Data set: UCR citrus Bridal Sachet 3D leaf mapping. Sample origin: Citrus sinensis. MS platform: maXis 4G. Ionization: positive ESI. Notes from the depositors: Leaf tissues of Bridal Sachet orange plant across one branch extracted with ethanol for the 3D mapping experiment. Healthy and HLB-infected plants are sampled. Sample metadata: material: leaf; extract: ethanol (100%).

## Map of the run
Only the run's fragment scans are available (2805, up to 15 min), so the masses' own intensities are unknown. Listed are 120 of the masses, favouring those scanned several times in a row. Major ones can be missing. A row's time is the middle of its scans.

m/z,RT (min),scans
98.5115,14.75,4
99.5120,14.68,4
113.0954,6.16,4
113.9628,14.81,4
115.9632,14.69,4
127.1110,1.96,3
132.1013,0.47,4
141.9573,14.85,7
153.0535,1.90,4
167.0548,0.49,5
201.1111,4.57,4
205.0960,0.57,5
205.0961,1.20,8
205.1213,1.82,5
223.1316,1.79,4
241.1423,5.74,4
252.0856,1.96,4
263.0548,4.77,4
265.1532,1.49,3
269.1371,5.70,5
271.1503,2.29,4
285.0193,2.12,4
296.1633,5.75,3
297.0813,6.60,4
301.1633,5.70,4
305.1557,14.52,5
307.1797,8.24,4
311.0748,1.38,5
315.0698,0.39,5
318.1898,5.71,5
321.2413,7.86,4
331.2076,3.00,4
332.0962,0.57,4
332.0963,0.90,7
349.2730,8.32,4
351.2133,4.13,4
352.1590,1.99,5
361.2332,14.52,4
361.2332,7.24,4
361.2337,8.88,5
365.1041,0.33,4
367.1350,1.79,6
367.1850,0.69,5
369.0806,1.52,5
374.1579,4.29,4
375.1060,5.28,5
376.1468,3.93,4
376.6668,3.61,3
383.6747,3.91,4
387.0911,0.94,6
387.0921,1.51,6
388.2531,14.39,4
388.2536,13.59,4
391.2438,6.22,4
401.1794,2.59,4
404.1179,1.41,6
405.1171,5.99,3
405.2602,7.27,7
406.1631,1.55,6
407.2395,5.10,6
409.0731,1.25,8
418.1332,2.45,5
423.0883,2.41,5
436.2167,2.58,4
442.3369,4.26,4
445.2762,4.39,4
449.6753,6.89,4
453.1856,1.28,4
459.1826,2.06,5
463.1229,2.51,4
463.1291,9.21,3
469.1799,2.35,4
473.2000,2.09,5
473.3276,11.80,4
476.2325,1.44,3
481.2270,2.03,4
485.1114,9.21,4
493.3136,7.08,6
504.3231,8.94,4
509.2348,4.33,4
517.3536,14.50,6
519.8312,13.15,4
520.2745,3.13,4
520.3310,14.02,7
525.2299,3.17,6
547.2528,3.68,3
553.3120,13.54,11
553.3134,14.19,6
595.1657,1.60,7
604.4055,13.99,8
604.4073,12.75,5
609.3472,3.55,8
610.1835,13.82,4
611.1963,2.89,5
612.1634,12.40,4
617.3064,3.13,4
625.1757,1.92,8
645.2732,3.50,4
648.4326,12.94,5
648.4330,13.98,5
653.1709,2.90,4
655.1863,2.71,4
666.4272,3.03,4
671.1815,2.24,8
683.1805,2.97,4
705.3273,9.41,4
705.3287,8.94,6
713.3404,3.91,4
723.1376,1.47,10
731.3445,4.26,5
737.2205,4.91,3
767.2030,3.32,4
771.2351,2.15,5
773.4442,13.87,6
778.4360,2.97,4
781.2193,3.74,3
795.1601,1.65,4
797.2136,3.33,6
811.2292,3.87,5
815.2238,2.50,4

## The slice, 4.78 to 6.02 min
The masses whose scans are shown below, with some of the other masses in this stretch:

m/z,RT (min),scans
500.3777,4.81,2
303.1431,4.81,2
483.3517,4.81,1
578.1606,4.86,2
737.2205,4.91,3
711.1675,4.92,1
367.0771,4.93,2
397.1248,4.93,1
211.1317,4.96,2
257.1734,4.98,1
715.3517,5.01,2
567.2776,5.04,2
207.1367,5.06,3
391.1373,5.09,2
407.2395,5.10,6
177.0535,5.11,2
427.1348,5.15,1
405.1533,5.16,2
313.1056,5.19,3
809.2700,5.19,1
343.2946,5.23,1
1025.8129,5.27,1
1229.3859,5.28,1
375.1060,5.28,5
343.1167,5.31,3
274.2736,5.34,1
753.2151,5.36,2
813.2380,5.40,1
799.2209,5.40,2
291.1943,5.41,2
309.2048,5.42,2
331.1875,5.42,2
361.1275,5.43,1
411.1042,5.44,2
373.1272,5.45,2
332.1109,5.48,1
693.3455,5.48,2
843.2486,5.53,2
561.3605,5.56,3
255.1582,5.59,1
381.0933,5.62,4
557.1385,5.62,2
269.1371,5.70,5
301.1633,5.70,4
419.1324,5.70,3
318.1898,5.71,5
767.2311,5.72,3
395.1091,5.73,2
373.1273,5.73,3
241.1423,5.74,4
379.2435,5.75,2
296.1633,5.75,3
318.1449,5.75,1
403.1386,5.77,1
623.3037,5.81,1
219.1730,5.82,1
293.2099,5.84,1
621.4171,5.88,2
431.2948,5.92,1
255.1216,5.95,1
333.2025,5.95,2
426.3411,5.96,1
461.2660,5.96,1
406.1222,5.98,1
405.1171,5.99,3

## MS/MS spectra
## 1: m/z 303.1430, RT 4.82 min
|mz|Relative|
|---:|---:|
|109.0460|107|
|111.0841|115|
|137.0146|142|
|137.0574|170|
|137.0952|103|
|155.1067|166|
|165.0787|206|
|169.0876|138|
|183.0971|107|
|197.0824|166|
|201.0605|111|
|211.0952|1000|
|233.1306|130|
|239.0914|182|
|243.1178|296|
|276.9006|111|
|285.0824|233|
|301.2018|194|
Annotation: Tentative composition C14H23O7+. Much of the strong signal is not assigned to this ion.

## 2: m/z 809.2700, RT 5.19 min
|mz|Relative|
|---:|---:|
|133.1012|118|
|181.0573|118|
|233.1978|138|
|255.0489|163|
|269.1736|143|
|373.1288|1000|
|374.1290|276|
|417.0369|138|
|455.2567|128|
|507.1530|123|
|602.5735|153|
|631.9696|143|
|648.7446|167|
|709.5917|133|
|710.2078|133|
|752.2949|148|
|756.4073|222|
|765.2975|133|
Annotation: Tentative composition C34H49O22+.
Peak formulas, by exact mass:
  133.1012: C10H13+
  255.0489: C11H11O7+
  269.1736: C15H25O4+
  373.1288: C20H21O7+
  455.2567: C31H35O3+
  507.1530: C17H31O17+

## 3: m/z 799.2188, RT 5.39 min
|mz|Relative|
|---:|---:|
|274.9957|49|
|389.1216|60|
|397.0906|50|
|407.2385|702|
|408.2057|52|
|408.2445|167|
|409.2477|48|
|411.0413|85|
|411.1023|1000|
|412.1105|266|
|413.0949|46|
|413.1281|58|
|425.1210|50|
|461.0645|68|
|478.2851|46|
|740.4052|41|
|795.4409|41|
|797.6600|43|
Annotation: The ion is C40H40NaO16+. This scan alone may not settle the call.

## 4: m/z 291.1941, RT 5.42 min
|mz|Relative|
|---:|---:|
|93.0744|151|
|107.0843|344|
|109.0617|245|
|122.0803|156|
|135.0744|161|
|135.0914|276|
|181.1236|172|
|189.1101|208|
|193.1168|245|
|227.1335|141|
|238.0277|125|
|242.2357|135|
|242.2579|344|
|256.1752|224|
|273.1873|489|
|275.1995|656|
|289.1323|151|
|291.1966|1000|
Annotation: No confident formula. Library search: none.

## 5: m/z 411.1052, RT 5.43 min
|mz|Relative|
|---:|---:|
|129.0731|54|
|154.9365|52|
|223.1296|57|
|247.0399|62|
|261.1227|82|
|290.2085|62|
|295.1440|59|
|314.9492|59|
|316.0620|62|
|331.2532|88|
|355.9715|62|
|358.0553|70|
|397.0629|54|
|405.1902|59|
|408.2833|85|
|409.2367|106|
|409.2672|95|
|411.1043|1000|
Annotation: Tentative composition C20H20NaO8+. This scan alone may not settle the call.

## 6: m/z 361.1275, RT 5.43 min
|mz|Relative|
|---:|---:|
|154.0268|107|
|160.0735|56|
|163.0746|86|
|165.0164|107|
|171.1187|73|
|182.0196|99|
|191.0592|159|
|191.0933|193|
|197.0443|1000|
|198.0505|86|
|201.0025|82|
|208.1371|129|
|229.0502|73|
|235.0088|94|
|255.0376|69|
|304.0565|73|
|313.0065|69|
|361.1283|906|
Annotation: C19H21O7+; most likely C19H20O7 as [M+H]+. No structure assigned.
Peak formulas, by exact mass:
  163.0746: C10H11O2+
  165.0164: C8H5O4+
  197.0443: C9H9O5+
  201.0025: C7H5O7+
  361.1283: C19H21O7+ precursor

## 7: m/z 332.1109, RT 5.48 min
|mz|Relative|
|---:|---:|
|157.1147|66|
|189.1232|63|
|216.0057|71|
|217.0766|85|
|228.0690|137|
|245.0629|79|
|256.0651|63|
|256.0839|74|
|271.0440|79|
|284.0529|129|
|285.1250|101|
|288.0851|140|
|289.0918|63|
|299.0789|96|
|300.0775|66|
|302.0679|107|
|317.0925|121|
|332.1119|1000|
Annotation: Tentative composition C17H18NO6+. This scan alone may not settle the call.

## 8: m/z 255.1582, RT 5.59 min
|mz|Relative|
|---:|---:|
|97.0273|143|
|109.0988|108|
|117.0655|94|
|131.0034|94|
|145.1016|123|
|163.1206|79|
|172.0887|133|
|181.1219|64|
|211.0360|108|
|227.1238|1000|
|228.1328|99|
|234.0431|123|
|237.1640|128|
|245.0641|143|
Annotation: Tentative composition C14H23O4+. This scan alone may not settle the call. Much of the strong signal is not assigned to this ion.

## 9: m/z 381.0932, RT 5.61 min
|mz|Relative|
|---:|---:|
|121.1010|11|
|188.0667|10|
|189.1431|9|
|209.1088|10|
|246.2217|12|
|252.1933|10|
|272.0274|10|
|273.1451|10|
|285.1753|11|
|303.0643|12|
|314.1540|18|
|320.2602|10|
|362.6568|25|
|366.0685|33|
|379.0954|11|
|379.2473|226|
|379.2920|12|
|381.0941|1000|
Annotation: Tentative composition C19H18NaO7+. This scan alone may not settle the call.

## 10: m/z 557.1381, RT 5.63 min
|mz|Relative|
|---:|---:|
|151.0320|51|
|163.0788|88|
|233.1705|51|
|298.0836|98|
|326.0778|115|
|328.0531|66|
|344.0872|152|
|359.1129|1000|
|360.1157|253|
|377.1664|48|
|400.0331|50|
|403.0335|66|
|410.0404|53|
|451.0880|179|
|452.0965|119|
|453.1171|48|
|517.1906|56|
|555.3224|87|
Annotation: Tentative composition C26H30KO11+. This scan alone may not settle the call.
Peak formulas, by exact mass:
  359.1129: C19H19O7+
  453.1171: C24H21O9+

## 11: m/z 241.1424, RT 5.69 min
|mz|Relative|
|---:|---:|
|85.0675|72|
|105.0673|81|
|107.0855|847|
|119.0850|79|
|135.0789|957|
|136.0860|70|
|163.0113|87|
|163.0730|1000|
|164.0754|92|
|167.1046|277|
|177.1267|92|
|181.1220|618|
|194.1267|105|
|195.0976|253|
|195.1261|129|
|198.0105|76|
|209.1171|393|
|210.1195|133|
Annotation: The ion is C13H21O4+. This scan alone may not settle the call.
Peak formulas, by exact mass:
  107.0855: C8H11+
  119.0850: C9H11+
  135.0789: C9H11O+
  167.1046: C10H15O2+ (C3H6O2 lost)
  177.1267: C12H17O+ (CH2O2 + H2O lost)
  181.1220: C11H17O2+ (C2H4O2 lost)
  209.1171: C12H17O3+ (CH4O lost)

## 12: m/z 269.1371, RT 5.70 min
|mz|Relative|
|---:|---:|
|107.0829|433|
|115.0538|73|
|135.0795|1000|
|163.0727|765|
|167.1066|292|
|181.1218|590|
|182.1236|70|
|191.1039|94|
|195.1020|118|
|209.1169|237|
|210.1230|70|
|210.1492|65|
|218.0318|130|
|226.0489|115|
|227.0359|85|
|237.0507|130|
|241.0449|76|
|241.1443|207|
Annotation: C14H21O5+; most likely C14H20O5 as [M+H]+. No structure assigned. This scan alone may not settle the call.
Peak formulas, by exact mass:
  115.0538: C9H7+
  135.0795: C9H11O+
  167.1066: C10H15O2+
  181.1218: C11H17O2+ (C3H4O3 lost)
  195.1020: C11H15O3+ (C3H6O2 lost)
  209.1169: C12H17O3+ (C2H4O2 lost)

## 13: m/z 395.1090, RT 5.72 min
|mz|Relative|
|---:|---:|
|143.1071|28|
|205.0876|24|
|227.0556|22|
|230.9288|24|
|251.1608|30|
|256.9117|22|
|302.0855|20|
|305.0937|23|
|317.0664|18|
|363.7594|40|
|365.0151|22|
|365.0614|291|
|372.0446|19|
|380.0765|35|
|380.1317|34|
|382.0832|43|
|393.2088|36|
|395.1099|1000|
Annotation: C20H20NaO7+; most likely C20H20O7 as [M+Na]+. No structure assigned.
Peak formulas, by exact mass:
  143.1071: C8H15O2+
  227.0556: C10H11O6+
  317.0664: C16H13O7+ (C4H7Na lost)
  365.0614: C18H14NaO7+ (C2H6 lost)
  395.1099: C20H20NaO7+ precursor

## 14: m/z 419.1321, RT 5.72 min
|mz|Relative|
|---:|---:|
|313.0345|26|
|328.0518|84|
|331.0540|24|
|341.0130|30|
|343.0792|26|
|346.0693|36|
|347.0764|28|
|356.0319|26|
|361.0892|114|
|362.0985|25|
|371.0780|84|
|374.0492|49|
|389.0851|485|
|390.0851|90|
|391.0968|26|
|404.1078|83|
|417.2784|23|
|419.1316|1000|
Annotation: C21H23O9+; most likely C21H22O9 as [M+H]+. No structure assigned. This scan alone may not settle the call.
Peak formulas, by exact mass:
  343.0792: C18H15O7+ (C3H8O2 lost)
  347.0764: C17H15O8+ (C4H8O lost)
  361.0892: C18H17O8+ (C3H6O lost)
  389.0851: C19H17O9+ (C2H6 lost)
  419.1316: C21H23O9+ precursor
Ranked candidates for C21H22O9 [M+H]+:
  Natsudaidain, COc1ccc(-c2oc3c(OC)c(OC)c(OC)c(OC)c3c(=O)c2O)cc1OC, p=0.06
  6-Hydroxy-3,3',4',5,7,8-hexamethoxyflavone, COc1ccc(-c2oc3c(OC)c(OC)c(O)c(OC)c3c(=O)c2OC)cc1OC, p=0.04
  COc1ccc(-c2oc3c(OC)c(OC)c(OC)c(O)c3c(=O)c2OC)cc1OC, p=0.03
  none of these, p=0.87

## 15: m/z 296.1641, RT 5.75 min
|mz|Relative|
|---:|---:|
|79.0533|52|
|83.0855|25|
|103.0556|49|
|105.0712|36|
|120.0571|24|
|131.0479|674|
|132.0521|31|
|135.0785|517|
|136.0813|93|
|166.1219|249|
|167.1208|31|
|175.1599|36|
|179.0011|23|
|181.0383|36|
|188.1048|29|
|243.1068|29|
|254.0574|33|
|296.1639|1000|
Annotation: [M+H]+ of C19H21NO2, probably Herclavine, COc1ccc(CCN(C)C(=O)C=Cc2ccccc2)cc1. Class: Cinnamic acids and derivatives.
Peak formulas, by exact mass:
  79.0533: C6H7+ (*c1ccccc1)
  131.0479: C9H7O+
  135.0785: C9H11O+
  166.1219: C10H16NO+
  188.1048: C12H14NO+ (*CCN(C)C(=O)C=Cc1ccccc1)
  296.1639: C19H22NO2+ precursor
Ranked candidates for C19H21NO2 [M+H]+:
  Herclavine, COc1ccc(CCN(C)C(=O)C=Cc2ccccc2)cc1, p=0.76
  none of these, p=0.24

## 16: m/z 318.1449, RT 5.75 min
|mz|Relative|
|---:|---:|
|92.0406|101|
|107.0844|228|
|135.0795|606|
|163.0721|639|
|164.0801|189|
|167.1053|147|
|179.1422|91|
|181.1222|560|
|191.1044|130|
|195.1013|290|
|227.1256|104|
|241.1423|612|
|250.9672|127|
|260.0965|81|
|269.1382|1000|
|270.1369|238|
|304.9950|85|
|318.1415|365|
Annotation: Elutes with scan 15, and the two masses fit one molecule, C19H21NO2, as [M+H]+ there and [M+Na]+ here. So this ion is probably C19H21NNaO2+.
Peak formulas, by exact mass:
  107.0844: C8H11+
  135.0795: C9H11O+
  163.0721: C8H12NaO2+
  167.1053: C10H15O2+
  181.1222: C11H17O2+
  318.1415: C19H21NNaO2+ precursor

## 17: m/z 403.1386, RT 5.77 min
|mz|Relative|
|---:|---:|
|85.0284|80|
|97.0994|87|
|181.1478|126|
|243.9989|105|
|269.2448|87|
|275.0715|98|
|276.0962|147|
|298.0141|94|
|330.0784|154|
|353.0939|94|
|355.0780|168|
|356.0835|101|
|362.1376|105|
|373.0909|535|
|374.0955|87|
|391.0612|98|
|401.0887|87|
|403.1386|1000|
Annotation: C21H23O8+; most likely C21H22O8 as [M+H]+. No structure assigned.

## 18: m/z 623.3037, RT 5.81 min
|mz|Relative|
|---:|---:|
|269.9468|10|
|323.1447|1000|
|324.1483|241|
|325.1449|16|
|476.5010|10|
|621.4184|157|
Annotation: Tentative composition C30H48NaO12+.

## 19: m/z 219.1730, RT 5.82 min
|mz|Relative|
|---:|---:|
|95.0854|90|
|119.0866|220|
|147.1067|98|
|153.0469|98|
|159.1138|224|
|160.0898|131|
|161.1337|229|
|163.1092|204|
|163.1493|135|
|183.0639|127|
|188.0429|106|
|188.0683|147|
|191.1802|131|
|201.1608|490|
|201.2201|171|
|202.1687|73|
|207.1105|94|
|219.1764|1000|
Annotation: Neutral losses: H2O to 201.1608, C4H8 to 163.1092. Low-mass fragments fit 95.0854 C7H11+. No confident formula. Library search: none.

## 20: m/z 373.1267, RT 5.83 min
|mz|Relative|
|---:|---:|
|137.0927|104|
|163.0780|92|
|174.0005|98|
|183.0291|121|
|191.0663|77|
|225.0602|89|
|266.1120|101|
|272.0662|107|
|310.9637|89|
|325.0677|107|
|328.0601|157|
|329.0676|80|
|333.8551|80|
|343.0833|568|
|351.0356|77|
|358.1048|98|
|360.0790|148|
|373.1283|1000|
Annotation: Comes out with scan 13, and together they fit one molecule, C20H20O7, as [M+Na]+ there and [M+H]+ here. The ion is then C20H21O7+.

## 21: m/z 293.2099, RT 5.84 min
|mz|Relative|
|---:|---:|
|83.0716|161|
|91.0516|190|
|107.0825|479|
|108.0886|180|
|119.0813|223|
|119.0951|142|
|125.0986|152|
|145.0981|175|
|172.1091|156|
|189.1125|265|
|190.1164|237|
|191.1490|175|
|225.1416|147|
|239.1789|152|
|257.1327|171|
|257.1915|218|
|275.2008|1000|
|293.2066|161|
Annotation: The ion is C18H29O3+. Much of the strong signal is not assigned to this ion.

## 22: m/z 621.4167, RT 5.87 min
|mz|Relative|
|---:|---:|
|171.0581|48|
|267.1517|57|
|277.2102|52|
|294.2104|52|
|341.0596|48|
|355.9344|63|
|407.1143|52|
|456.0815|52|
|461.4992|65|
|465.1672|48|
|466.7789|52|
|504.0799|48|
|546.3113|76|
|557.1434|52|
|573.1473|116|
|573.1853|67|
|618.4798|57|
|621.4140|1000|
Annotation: Tentative composition C30H62NaO11+. This ion alone may not settle the call.

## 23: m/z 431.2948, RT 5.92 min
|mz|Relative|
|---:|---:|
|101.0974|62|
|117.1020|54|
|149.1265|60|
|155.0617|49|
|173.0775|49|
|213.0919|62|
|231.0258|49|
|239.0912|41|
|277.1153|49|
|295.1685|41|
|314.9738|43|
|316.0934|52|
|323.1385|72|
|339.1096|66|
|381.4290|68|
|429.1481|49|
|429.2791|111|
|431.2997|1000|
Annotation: Low-mass fragments fit 149.1265 C6H17N2O2+, 117.1020 C5H13N2O+. No confident formula. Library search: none.

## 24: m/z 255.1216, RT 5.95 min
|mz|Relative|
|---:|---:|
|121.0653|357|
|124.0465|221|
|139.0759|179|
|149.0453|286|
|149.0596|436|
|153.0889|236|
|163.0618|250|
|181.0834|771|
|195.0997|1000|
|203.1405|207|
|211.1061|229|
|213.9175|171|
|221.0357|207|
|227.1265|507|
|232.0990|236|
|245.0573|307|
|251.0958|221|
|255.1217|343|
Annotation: Tentative composition C13H19O5+.

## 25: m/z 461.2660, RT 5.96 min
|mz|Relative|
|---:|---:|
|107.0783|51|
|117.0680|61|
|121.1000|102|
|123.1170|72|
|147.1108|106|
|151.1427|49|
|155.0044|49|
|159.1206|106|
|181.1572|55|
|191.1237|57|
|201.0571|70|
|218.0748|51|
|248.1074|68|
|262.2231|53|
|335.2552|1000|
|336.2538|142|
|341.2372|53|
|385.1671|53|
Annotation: C23H42O7P+; most likely C23H41O7P as [M+H]+. No structure assigned. This scan alone may not settle the call.
Peak formulas, by exact mass:
  117.0680: C9H9+
  121.1000: C9H13+
  123.1170: C9H15+
  181.1572: C12H21O+
  335.2552: C21H35O3+
Ranked candidates for C23H41O7P [M+H]+:
  CCC=CCC=CCC=CCCCCCCCC(=O)OCC(O)COP(=O)(O)OCC, p=0.28
  CCCCCC=CCC=CCC=CCCCCC(=O)OCC(O)COP(=O)(O)OCC, p=0.20
  none of these, p=0.52

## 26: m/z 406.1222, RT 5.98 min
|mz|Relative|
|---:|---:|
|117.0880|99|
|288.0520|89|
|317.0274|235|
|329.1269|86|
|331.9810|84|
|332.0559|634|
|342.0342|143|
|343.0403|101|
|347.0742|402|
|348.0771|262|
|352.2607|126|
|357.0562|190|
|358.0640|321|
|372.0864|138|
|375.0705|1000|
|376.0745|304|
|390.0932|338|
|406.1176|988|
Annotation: Tentative composition C20H21O9+. The selected precursor is its M+1 isotope peak.

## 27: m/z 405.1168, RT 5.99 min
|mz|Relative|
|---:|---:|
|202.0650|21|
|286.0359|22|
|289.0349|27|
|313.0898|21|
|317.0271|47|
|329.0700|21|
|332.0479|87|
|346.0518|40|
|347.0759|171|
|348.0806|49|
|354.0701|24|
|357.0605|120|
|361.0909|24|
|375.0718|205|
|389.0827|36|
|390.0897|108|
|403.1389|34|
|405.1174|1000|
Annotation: C20H21O9+; most likely C20H20O9 as [M+H]+. No structure assigned. Class: Flavonoids.
Peak formulas, by exact mass:
  289.0349: C14H9O7+
  313.0898: C14H17O8+ (C6H4O lost)
  317.0271: C15H9O8+ (C5H12O lost)
  347.0759: C17H15O8+ (C3H6O lost)
  357.0605: C18H13O8+
  361.0909: C18H17O8+ (C2H4O lost)
  375.0718: C18H15O9+ (C2H6 lost)
  389.0827: C19H17O9+ (CH4 lost)
  405.1174: C20H21O9+ precursor
Ranked candidates for C20H20O9 [M+H]+:
  COc1ccc(-c2oc3c(OC)c(OC)c(O)c(O)c3c(=O)c2OC)cc1OC, p=0.16
  5,7-Dihydroxy-3,6,8,3',4'-pentamethoxyflavone, COc1ccc(-c2oc3c(OC)c(O)c(OC)c(O)c3c(=O)c2OC)cc1OC, p=0.11
  3,5-dihydroxy-6,7,8,3',4'-pentamethoxyflavone, COc1ccc(-c2oc3c(OC)c(OC)c(OC)c(O)c3c(=O)c2O)cc1OC, p=0.04
  none of these, p=0.69

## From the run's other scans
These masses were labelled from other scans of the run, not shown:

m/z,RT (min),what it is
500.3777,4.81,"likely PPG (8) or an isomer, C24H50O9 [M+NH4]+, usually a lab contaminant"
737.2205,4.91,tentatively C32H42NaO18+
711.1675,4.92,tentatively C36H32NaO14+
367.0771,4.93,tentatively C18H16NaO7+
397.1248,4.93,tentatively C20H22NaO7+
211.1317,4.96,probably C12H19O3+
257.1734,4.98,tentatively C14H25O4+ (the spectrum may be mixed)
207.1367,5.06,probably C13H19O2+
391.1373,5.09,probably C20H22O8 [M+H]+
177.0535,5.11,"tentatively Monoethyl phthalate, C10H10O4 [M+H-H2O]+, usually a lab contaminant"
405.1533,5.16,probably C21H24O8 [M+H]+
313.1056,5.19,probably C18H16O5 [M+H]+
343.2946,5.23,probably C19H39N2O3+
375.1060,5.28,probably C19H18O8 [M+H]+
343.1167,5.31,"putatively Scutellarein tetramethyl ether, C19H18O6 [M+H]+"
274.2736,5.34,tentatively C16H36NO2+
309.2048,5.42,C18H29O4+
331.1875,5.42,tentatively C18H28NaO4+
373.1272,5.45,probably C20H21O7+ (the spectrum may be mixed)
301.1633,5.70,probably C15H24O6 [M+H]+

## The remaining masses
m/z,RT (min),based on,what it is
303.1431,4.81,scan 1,tentatively C14H23O7+ (the spectrum may be mixed)
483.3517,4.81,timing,"probably [M+H]+ of the molecule that gives 500.3777 (likely PPG (8) or an isomer), usually a lab contaminant"
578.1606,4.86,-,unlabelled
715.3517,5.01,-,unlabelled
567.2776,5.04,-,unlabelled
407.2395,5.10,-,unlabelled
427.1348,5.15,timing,probably [M+Na]+ of the molecule that gives 405.1533 (C21H24O8)
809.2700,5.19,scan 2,tentatively C34H49O22+
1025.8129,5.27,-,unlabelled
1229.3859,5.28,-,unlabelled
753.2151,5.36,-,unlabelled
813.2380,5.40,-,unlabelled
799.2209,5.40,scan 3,probably C40H40NaO16+
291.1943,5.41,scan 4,unlabelled
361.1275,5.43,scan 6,probably C19H20O7 [M+H]+
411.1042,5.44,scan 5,tentatively C20H20NaO8+
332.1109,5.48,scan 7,tentatively C17H18NO6+
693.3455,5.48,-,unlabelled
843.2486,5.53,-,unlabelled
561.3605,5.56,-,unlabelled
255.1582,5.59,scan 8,tentatively C14H23O4+ (the spectrum may be mixed)
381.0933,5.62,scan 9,tentatively C19H18NaO7+
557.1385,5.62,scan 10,tentatively C26H30KO11+
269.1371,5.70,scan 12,probably C14H20O5 [M+H]+
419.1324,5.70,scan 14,probably C21H22O9 [M+H]+
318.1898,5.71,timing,probably [M+NH4]+ of the molecule that gives 301.1633 (C15H24O6)
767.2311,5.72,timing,probably [2M+Na]+ of the molecule that gives 395.1091 (C20H20O7)
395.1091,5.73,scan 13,probably C20H20O7 [M+Na]+
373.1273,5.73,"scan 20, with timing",probably [M+H]+ of the molecule that gives 395.1091 (C20H20O7)
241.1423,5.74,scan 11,probably C13H21O4+
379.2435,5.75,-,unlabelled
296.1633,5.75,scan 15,"likely Herclavine, C19H21NO2 [M+H]+"
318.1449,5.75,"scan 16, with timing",probably [M+Na]+ of the molecule that gives 296.1633 (likely Herclavine)
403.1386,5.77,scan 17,probably C21H22O8 [M+H]+
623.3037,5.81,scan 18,tentatively C30H48NaO12+
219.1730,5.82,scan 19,unlabelled
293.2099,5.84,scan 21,probably C18H29O3+ (the spectrum may be mixed)
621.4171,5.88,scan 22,tentatively C30H62NaO11+
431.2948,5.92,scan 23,unlabelled
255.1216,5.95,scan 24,tentatively C13H19O5+
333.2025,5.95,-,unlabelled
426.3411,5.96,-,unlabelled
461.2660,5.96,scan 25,probably C23H41O7P [M+H]+
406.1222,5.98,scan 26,perhaps an isotope peak of C20H21O9+
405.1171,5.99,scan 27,probably C20H20O9 [M+H]+

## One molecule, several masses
- At 4.81 min, 2 masses probably come from one molecule, likely PPG (8) or an isomer (C24H50O9), usually a lab contaminant: 500.3777 [M+NH4]+ and 483.3517 [M+H]+.
- At 5.16 min, 2 masses probably come from one molecule, C21H24O8: 405.1533 [M+H]+ and 427.1348 [M+Na]+.
- At 5.70 min, 2 masses probably come from one molecule, C15H24O6: 301.1633 [M+H]+ and 318.1898 [M+NH4]+.
- At 5.73 min, 3 masses probably come from one molecule, C20H20O7: 395.1091 [M+Na]+, 373.1273 [M+H]+ and 767.2311 [2M+Na]+.
- At 5.75 min, 2 masses probably come from one molecule, likely Herclavine (C19H21NO2): 296.1633 [M+H]+ and 318.1449 [M+Na]+.